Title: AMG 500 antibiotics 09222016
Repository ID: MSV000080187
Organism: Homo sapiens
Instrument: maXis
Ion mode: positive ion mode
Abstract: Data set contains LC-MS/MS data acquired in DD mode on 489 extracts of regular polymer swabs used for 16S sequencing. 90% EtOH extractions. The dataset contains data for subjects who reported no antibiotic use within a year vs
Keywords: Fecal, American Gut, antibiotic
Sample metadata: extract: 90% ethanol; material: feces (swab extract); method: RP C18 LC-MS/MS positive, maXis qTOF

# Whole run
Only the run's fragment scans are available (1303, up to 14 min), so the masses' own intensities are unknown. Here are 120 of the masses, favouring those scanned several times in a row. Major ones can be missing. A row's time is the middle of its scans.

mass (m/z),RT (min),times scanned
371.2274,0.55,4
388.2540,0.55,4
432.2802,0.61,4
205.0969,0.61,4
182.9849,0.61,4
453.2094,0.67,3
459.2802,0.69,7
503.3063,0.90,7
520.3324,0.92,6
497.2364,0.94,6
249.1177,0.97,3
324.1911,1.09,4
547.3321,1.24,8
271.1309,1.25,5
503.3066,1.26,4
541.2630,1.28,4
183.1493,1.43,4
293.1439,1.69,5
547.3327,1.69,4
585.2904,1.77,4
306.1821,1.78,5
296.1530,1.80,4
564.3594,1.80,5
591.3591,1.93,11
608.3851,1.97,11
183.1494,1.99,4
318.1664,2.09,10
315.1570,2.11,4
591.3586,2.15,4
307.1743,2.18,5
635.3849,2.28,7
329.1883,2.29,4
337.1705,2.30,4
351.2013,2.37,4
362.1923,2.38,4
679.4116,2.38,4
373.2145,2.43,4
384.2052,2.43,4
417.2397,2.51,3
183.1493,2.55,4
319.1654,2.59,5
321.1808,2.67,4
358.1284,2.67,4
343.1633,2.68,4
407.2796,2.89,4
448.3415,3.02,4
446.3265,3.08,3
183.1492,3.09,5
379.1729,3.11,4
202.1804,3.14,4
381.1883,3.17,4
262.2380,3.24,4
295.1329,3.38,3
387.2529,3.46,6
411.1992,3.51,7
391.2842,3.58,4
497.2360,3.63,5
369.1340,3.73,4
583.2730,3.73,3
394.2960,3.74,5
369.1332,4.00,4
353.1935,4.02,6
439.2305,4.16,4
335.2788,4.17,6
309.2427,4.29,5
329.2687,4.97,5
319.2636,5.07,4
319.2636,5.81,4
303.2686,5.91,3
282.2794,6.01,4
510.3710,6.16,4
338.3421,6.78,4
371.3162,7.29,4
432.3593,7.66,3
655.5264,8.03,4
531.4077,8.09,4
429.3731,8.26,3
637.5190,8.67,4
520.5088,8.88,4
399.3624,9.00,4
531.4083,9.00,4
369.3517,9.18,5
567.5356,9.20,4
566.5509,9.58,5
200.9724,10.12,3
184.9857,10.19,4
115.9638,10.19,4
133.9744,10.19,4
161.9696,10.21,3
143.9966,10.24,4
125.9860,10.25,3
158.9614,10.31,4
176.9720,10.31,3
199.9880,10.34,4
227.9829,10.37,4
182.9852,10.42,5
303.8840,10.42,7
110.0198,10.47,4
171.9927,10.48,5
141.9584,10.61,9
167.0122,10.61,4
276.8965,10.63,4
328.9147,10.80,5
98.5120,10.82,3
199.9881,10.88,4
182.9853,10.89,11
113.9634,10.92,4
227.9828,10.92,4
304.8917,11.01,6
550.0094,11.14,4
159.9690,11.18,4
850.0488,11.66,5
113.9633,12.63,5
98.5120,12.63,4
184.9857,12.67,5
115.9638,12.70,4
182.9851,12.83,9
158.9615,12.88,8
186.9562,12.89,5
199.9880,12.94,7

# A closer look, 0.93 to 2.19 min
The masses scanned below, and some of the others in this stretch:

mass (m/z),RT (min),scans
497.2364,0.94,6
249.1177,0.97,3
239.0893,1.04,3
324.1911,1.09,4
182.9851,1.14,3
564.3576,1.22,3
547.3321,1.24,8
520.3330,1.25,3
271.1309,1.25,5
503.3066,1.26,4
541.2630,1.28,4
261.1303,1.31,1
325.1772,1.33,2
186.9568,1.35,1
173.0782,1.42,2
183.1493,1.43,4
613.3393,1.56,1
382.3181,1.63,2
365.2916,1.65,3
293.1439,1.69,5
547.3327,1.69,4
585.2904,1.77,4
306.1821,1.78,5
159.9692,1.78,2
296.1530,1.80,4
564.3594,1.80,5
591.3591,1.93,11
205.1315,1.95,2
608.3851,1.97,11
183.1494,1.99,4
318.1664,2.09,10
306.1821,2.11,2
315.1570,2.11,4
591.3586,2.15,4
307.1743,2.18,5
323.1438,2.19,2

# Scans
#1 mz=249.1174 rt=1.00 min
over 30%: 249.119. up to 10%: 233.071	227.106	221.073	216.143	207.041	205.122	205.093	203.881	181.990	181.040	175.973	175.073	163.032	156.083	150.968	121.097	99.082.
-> Small ions: 121.097 C4H13N2O2+. No formula scored well. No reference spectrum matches.

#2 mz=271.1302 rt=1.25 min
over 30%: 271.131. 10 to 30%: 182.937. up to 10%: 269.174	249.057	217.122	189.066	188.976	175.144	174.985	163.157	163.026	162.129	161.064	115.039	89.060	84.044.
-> Small ions: 115.039 C5H7O3+, 89.060 C4H9O2+, 84.044 C4H6NO+. Often a marker: 89.060 (polyethylene glycol unit), 84.044 (glutamate or glutamine fragment); isomers are possible. No formula scored well. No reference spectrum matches.

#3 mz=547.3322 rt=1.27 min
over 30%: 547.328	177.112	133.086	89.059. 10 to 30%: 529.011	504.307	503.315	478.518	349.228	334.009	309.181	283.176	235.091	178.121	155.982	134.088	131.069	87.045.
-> [M+H]+ of C24H50O13, probably dodecaethylene glycol, OCCOCCOCCOCCOCCOCCOCCOCCOCCOCCOCCOCCO. Class: Organooxygen compounds.
Annotated peaks: 89.059 C4H9O2+ (*CCOCCO) | 131.069 C6H11O3+ | 133.086 C6H13O3+ (*CCOCCOCCO) | 177.112 C8H17O4+ (*CCOCCOCCOCCO) | 283.176 C12H27O7+ (*OCCOCCOCCOCCOCCOCCO) | 547.328 C24H51O13+ precursor
Structure candidates for C24H50O13 [M+H]+, most likely first: dodecaethylene glycol, OCCOCCOCCOCCOCCOCCOCCOCCOCCOCCOCCOCCO (0.82) | OCCOCCOCCOCCOCCOCCCCOCCOCCOCCOCCOCCOO (0.09) | COC(COCCOCCOCCOCCOCCOCCOCCOCCOCCOCCO)OC (0.03) | something else (0.06)

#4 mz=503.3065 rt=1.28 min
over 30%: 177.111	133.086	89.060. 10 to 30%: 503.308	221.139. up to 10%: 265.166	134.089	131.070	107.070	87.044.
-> [M+H]+ of undecaethylene glycol (C22H46O12); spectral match. OCCOCCOCCOCCOCCOCCOCCOCCOCCOCCOCCO. (Organooxygen compounds).
Annotated peaks: 87.044 C4H7O2+ | 89.060 C4H9O2+ (*CCOCCO) | 107.070 C4H11O3+ (*OCCOCCO) | 131.070 C6H11O3+ | 133.086 C6H13O3+ (*CCOCCOCCO) | 177.111 C8H17O4+ (*CCOCCOCCOCCO) | 221.139 C10H21O5+ (*CCOCCOCCOCCOCCO) | 265.166 C12H25O6+ (*CCOCCOCCOCCOCCOCCO) | 503.308 C22H47O12+ precursor

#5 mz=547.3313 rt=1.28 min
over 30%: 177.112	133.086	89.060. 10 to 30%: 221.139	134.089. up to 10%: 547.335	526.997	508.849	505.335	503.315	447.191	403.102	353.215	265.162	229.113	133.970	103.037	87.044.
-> [M+H]+ of C24H50O13, probably dodecaethylene glycol, OCCOCCOCCOCCOCCOCCOCCOCCOCCOCCOCCOCCO. Class: Organooxygen compounds.
Annotated peaks: 87.044 C4H7O2+ | 89.060 C4H9O2+ (*CCOCCO) | 133.086 C6H13O3+ (*CCOCCOCCO) | 177.112 C8H17O4+ (*CCOCCOCCOCCO) | 221.139 C10H21O5+ (*CCOCCOCCOCCOCCO) | 353.215 C16H33O8+ (*CCOCCOCCOCCOCCOCCOCCOCCO) | 547.335 C24H51O13+ precursor
Structure candidates for C24H50O13 [M+H]+, most likely first: dodecaethylene glycol, OCCOCCOCCOCCOCCOCCOCCOCCOCCOCCOCCOCCO (0.85) | something else (0.15)

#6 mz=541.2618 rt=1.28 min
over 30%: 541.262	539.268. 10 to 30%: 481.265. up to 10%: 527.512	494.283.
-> Elutes with scan 4, and the two masses fit one molecule, C22H46O12, as [M+H]+ there and [M+K]+ here. The ion is then C22H46KO12+.

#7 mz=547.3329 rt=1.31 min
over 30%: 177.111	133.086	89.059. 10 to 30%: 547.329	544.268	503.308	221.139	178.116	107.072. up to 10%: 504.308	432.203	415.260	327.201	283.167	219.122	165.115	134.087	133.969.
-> Tentatively dodecaethylene glycol, OCCOCCOCCOCCOCCOCCOCCOCCOCCOCCOCCOCCO (C24H50O13, [M+H]+). Class: Organooxygen compounds.
Annotated peaks: 89.059 C4H9O2+ | 133.086 C6H13O3+ | 177.111 C8H17O4+ | 219.122 C10H19O5+ | 221.139 C10H21O5+ | 327.201 C14H31O8+ | 503.308 C22H47O12+ | 547.329 C24H51O13+ precursor
Structure candidates for C24H50O13 [M+H]+, most likely first: dodecaethylene glycol, OCCOCCOCCOCCOCCOCCOCCOCCOCCOCCOCCOCCO (0.67) | something else (0.33)

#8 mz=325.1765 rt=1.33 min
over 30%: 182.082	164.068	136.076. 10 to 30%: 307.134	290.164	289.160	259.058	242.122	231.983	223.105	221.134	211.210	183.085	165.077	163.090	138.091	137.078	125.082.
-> Ion formula probably C16H25N2O5+. This scan alone may not settle the call.

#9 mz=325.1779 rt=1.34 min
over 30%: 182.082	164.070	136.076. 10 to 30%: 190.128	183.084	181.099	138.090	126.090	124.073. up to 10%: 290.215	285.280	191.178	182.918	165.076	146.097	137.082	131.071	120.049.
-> Ion formula probably C16H25N2O5+. This scan alone may not settle the call.
Annotated peaks: 136.076 C8H10NO+ | 146.097 C10H12N+ | 164.070 C9H10NO2+ | 182.082 C9H12NO3+ | 191.178 C14H23+

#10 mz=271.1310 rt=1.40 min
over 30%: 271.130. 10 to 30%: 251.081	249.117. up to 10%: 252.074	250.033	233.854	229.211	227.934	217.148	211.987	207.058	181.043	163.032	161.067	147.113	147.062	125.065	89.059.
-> Small ions: 147.113 C6H15N2O2+, 89.059 C4H9O2+. Often a marker: 89.059 (polyethylene glycol unit); isomers are possible. No formula scored well. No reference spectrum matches.

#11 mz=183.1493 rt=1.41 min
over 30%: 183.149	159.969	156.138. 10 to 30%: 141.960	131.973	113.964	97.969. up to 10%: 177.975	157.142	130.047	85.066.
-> C10H19N2O+; most likely C10H18N2O as [M+H]+. No structure assigned.

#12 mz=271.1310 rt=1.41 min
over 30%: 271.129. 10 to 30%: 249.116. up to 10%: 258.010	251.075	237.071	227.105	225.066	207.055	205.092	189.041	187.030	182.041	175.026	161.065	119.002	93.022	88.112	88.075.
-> Small ions: 88.112 C5H14N+, 88.075 C4H10NO+. No formula scored well. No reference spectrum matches.

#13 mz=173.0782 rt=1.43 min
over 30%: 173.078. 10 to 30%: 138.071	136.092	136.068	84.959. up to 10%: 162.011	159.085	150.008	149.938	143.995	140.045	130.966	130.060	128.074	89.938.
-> Ion formula probably C6H14NaO4+. This ion alone may not settle the call.

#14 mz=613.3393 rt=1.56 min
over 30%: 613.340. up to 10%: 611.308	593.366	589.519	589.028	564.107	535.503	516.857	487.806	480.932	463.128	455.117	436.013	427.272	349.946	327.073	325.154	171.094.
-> Composition C26H54NaO14+; not identified further. This ion alone may not settle the call.

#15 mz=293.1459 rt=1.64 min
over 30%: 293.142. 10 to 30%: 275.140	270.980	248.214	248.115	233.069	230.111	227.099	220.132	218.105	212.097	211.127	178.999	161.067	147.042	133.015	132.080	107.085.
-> Small ions: 107.085 C8H11+. No formula scored well. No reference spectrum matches.

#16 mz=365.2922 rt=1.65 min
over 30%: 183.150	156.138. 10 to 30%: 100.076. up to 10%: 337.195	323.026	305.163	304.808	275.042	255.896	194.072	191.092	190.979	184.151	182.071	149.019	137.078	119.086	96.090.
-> Composition C20H37N4O2+; not identified further. This scan alone may not settle the call.
Annotated peaks: 100.076 C5H10NO+ | 119.086 C9H11+ | 156.138 C9H18NO+ | 183.150 C10H19N2O+ | 191.092 C9H11N4O+

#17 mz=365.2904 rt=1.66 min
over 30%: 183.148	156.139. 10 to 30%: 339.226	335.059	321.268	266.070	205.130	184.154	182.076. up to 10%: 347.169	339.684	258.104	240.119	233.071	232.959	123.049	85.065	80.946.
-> Composition C20H37N4O2+; not identified further. This scan alone may not settle the call.
Annotated peaks: 85.065 C5H9O+ | 156.139 C9H18NO+ | 183.148 C10H19N2O+

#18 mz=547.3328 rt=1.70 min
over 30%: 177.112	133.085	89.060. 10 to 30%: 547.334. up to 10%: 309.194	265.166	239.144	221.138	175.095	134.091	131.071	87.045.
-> Tentatively dodecaethylene glycol, OCCOCCOCCOCCOCCOCCOCCOCCOCCOCCOCCOCCO (C24H50O13, [M+H]+). Class: Organooxygen compounds.
Annotated peaks: 89.060 C4H9O2+ | 133.085 C6H13O3+ | 177.112 C8H17O4+ | 221.138 C10H21O5+ | 239.144 C17H19O+ | 547.334 C24H51O13+ precursor
Structure candidates for C24H50O13 [M+H]+, most likely first: dodecaethylene glycol, OCCOCCOCCOCCOCCOCCOCCOCCOCCOCCOCCOCCO (0.70) | something else (0.30)

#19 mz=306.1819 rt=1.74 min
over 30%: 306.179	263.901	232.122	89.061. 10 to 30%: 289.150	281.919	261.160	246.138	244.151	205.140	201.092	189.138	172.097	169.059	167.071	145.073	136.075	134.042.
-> Precursor loses CH3NO to 261.160. Small ions: 172.097 C8H14NO3+, 167.071 C9H11O3+, 89.061 C4H9O2+. Often a marker: 89.061 (polyethylene glycol unit); isomers are possible. No formula scored well. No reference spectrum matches.

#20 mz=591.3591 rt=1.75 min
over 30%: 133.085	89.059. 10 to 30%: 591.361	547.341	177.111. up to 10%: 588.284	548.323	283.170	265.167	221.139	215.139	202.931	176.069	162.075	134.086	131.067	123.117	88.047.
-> [M+H]+ of C26H54O14, probably HO-PEG13-OH, OCCOCCOCCOCCOCCOCCOCCOCCOCCOCCOCCOCCOCCO. Class: Organooxygen compounds.
Annotated peaks: 89.059 C4H9O2+ (*CCOCCO) | 123.117 C9H15+ | 133.085 C6H13O3+ (*CCOCCOCCO) | 177.111 C8H17O4+ (*CCOCCOCCOCCO) | 221.139 C10H21O5+ (*CCOCCOCCOCCOCCO) | 283.170 C19H23O2+ | 591.361 C26H55O14+ precursor
Structure candidates for C26H54O14 [M+H]+, most likely first: HO-PEG13-OH, OCCOCCOCCOCCOCCOCCOCCOCCOCCOCCOCCOCCOCCO (0.85) | something else (0.15)

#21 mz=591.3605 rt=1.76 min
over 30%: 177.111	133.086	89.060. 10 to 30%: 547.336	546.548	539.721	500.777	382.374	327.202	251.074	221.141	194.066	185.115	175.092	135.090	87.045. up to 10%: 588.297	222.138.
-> [M+H]+ of C26H54O14, probably HO-PEG13-OH, OCCOCCOCCOCCOCCOCCOCCOCCOCCOCCOCCOCCOCCO. Class: Organooxygen compounds.
Annotated peaks: 87.045 C4H7O2+ | 89.060 C4H9O2+ (*CCOCCO) | 133.086 C6H13O3+ (*CCOCCOCCO) | 327.202 C14H31O8+ (*OCCOCCOCCOCCOCCOCCOCCO)
Structure candidates for C26H54O14 [M+H]+, most likely first: HO-PEG13-OH, OCCOCCOCCOCCOCCOCCOCCOCCOCCOCCOCCOCCOCCO (0.85) | something else (0.15)

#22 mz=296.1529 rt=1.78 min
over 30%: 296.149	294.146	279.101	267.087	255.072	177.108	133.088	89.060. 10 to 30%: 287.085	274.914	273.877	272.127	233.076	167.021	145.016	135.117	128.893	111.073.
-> Small ions: 135.117 C10H15+, 89.060 C4H9O2+. Often a marker: 89.060 (polyethylene glycol unit); isomers are possible. No formula scored well. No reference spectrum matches.

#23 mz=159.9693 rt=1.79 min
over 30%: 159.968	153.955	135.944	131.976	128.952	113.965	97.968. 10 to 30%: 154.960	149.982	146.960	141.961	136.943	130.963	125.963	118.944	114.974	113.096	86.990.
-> Reads as inorganic or metal-containing ion.

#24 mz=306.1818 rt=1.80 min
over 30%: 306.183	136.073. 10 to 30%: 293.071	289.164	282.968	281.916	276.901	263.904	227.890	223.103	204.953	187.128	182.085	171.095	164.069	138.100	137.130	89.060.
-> Small ions: 89.060 C4H9O2+. Often a marker: 89.060 (polyethylene glycol unit); isomers are possible. No formula scored well. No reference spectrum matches.

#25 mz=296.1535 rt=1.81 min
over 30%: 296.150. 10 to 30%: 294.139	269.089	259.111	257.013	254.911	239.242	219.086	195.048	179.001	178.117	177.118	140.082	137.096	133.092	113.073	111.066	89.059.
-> Small ions: 111.066 C4H7N4+, 89.059 C4H9O2+. Often a marker: 89.059 (polyethylene glycol unit); isomers are possible. No formula scored well. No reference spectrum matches.

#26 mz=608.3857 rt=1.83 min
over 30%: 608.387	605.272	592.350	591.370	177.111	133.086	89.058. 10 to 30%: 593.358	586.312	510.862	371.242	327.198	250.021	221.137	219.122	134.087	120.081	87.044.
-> Appears at about the same time as scan 20, and together they fit one molecule, C26H54O14, as [M+H]+ there and [M+NH4]+ here. That would make the ion C26H58NO14+.

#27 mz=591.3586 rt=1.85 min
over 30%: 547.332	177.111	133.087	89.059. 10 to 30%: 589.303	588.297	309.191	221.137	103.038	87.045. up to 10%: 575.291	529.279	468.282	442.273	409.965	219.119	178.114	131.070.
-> [M+H]+ of C26H54O14, probably HO-PEG13-OH, OCCOCCOCCOCCOCCOCCOCCOCCOCCOCCOCCOCCOCCO. Class: Organooxygen compounds.
Annotated peaks: 87.045 C4H7O2+ | 89.059 C4H9O2+ (*CCOCCO) | 103.038 C4H7O3+ | 131.070 C6H11O3+ | 177.111 C8H17O4+ (*CCOCCOCCOCCO) | 221.137 C10H21O5+ (*CCOCCOCCOCCOCCO) | 309.191 C14H29O7+ (*CCOCCOCCOCCOCCOCCOCCO) | 547.332 C24H51O13+
Structure candidates for C26H54O14 [M+H]+, most likely first: HO-PEG13-OH, OCCOCCOCCOCCOCCOCCOCCOCCOCCOCCOCCOCCOCCO (0.86) | something else (0.14)

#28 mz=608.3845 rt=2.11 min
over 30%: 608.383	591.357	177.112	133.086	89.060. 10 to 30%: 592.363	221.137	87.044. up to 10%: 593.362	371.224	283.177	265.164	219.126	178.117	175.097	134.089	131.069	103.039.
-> This mass peaks at the same time as that of scan 20, and together they fit one molecule, C26H54O14, as [M+H]+ there and [M+NH4]+ here. [M+NH4]+ of C26H54O14, probably HO-PEG13-OH, OCCOCCOCCOCCOCCOCCOCCOCCOCCOCCOCCOCCOCCO. Class: Organooxygen compounds.
Annotated peaks: 87.044 C4H7O2+ | 89.060 C4H9O2+ (*CCOCCO) | 103.039 C4H7O3+ | 131.069 C6H11O3+ | 133.086 C6H13O3+ (*CCOCCOCCO) | 175.097 C8H15O4+ | 177.112 C8H17O4+ (*CCOCCOCCOCCO) | 265.164 C12H25O6+ (*CCOCCOCCOCCOCCOCCO) | 591.357 C26H55O14+ | 608.383 C26H58NO14+ precursor
Structure candidates for C26H54O14 [M+NH4]+, most likely first: HO-PEG13-OH, OCCOCCOCCOCCOCCOCCOCCOCCOCCOCCOCCOCCOCCO (0.86) | something else (0.14)

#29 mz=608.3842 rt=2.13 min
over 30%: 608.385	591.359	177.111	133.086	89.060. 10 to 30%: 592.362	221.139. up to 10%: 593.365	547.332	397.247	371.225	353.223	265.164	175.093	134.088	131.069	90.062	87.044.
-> This mass peaks at the same time as that of scan 20, and the two masses fit one molecule, C26H54O14, as [M+H]+ there and [M+NH4]+ here. [M+NH4]+ of C26H54O14, probably HO-PEG13-OH, OCCOCCOCCOCCOCCOCCOCCOCCOCCOCCOCCOCCOCCO. Class: Organooxygen compounds.
Annotated peaks: 87.044 C4H7O2+ | 89.060 C4H9O2+ (*CCOCCO) | 133.086 C6H13O3+ (*CCOCCOCCO) | 177.111 C8H17O4+ (*CCOCCOCCOCCO) | 221.139 C10H21O5+ (*CCOCCOCCOCCOCCO) | 265.164 C12H25O6+ (*CCOCCOCCOCCOCCOCCO) | 371.225 C16H35O9+ (*OCCOCCOCCOCCOCCOCCOCCOCCO) | 547.332 C24H51O13+ (*OCCOCCOCCOCCOCCOCCOCCOCCOCCOCCOCCOCCO) | 591.359 C26H55O14+ | 608.385 C26H58NO14+ precursor
Structure candidates for C26H54O14 [M+NH4]+, most likely first: HO-PEG13-OH, OCCOCCOCCOCCOCCOCCOCCOCCOCCOCCOCCOCCOCCO (0.86) | something else (0.14)

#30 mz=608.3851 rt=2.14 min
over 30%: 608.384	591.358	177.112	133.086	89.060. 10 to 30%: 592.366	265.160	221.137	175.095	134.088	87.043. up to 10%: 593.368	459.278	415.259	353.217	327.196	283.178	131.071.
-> This mass peaks at the same time as that of scan 20, and together they fit one molecule, C26H54O14, as [M+H]+ there and [M+NH4]+ here. [M+NH4]+ of C26H54O14, probably HO-PEG13-OH, OCCOCCOCCOCCOCCOCCOCCOCCOCCOCCOCCOCCOCCO. Class: Organooxygen compounds.
Annotated peaks: 87.043 C4H7O2+ | 89.060 C4H9O2+ (*CCOCCO) | 131.071 C6H11O3+ | 133.086 C6H13O3+ (*CCOCCOCCO) | 177.112 C8H17O4+ (*CCOCCOCCOCCO) | 221.137 C10H21O5+ (*CCOCCOCCOCCOCCO) | 265.160 C19H21O+ | 327.196 C21H27O3+ | 459.278 C20H43O11+ (*OCCOCCOCCOCCOCCOCCOCCOCCOCCOCCO) | 591.358 C26H55O14+ | 608.384 C26H58NO14+ precursor
Structure candidates for C26H54O14 [M+NH4]+, most likely first: HO-PEG13-OH, OCCOCCOCCOCCOCCOCCOCCOCCOCCOCCOCCOCCOCCO (0.86) | something else (0.14)

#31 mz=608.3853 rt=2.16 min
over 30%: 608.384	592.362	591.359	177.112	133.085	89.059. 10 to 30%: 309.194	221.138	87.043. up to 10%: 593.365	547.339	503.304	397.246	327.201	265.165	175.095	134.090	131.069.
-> This mass peaks at the same time as that of scan 20, and together they fit one molecule, C26H54O14, as [M+H]+ there and [M+NH4]+ here. [M+NH4]+ of C26H54O14, probably HO-PEG13-OH, OCCOCCOCCOCCOCCOCCOCCOCCOCCOCCOCCOCCOCCO. Class: Organooxygen compounds.
Annotated peaks: 89.059 C4H9O2+ (*CCOCCO) | 133.085 C6H13O3+ (*CCOCCOCCO) | 175.095 C8H15O4+ | 177.112 C8H17O4+ (*CCOCCOCCOCCO) | 221.138 C10H21O5+ (*CCOCCOCCOCCOCCO) | 265.165 C12H25O6+ (*CCOCCOCCOCCOCCOCCO) | 309.194 C17H27NO4+• | 327.201 C14H31O8+ (*OCCOCCOCCOCCOCCOCCOCCO) | 503.304 C22H47O12+ (*OCCOCCOCCOCCOCCOCCOCCOCCOCCOCCOCCO) | 591.359 C26H55O14+ | 608.384 C26H58NO14+ precursor
Structure candidates for C26H54O14 [M+NH4]+, most likely first: HO-PEG13-OH, OCCOCCOCCOCCOCCOCCOCCOCCOCCOCCOCCOCCOCCO (0.86) | something else (0.14)

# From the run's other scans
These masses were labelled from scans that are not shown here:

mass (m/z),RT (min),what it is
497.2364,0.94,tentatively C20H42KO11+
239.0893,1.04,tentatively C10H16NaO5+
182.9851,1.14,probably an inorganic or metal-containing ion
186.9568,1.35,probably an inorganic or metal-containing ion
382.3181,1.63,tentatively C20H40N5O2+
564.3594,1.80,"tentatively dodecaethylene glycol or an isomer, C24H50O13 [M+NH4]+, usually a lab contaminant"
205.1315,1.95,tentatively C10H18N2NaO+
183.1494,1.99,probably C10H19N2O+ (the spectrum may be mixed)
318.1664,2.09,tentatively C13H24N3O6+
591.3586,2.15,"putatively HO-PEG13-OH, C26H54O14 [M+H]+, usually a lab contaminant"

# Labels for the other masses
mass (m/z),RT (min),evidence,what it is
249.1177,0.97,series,"probably a PEG-type polymer or detergent, in a series with steps of C2H4O"
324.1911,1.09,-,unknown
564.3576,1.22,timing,"probably [M+NH4]+ of the molecule that gives 547.3321 (likely dodecaethylene glycol), usually a lab contaminant"
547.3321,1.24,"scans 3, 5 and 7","likely dodecaethylene glycol, C24H50O13 [M+H]+, usually a lab contaminant"
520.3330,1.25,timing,"probably [M+NH4]+ of the molecule that gives 503.3066 (putatively undecaethylene glycol), usually a lab contaminant"
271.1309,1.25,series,"probably a PEG-type polymer or detergent, in a series with steps of C2H4O"
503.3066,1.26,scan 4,"putatively undecaethylene glycol, C22H46O12 [M+H]+, usually a lab contaminant"
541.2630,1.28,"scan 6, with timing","probably [M+K]+ of the molecule that gives 503.3066 (putatively undecaethylene glycol), usually a lab contaminant"
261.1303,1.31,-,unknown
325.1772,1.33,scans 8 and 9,tentatively C16H25N2O5+
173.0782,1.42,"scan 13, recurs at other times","tentatively C6H14NaO4+ (perhaps background, or a peak's tail)"
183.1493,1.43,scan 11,probably C10H18N2O [M+H]+
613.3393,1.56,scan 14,probably C26H54NaO14+
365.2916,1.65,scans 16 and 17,probably C20H37N4O2+
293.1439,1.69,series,"probably a PEG-type polymer or detergent, in a series with steps of C2H4O"
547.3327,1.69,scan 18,"tentatively dodecaethylene glycol, C24H50O13 [M+H]+, usually a lab contaminant"
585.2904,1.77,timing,"probably [M+K]+ of the molecule that gives 547.3327 (tentatively dodecaethylene glycol), usually a lab contaminant"
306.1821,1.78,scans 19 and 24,unknown
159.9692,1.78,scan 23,probably an inorganic or metal-containing ion
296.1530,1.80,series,"probably a PEG-type polymer or detergent, in a series with steps of C2H4O"
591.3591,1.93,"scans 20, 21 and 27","likely HO-PEG13-OH, C26H54O14 [M+H]+, usually a lab contaminant"
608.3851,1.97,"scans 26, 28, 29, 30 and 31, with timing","probably [M+NH4]+ of the molecule that gives 591.3591 (likely HO-PEG13-OH), usually a lab contaminant"
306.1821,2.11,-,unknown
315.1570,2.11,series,"probably a PEG-type polymer or detergent, in a series with steps of C2H4O"
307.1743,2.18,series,"probably a PEG-type polymer or detergent, in a series with steps of C2H4O"
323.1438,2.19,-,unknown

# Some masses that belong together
- At 1.24 min, 2 masses probably come from one molecule, likely dodecaethylene glycol (C24H50O13), usually a lab contaminant: 547.3321 [M+H]+ and 564.3576 [M+NH4]+.
- At 1.26 min, 3 masses probably come from one molecule, putatively undecaethylene glycol (C22H46O12), usually a lab contaminant: 503.3066 [M+H]+, 520.3330 [M+NH4]+ and 541.2630 [M+K]+.
- At 1.69 min, 2 masses probably come from one molecule, tentatively dodecaethylene glycol (C24H50O13), usually a lab contaminant: 547.3327 [M+H]+ and 585.2904 [M+K]+.
- At 1.93 min, 2 masses probably come from one molecule, likely HO-PEG13-OH (C26H54O14), usually a lab contaminant: 591.3591 [M+H]+ and 608.3851 [M+NH4]+.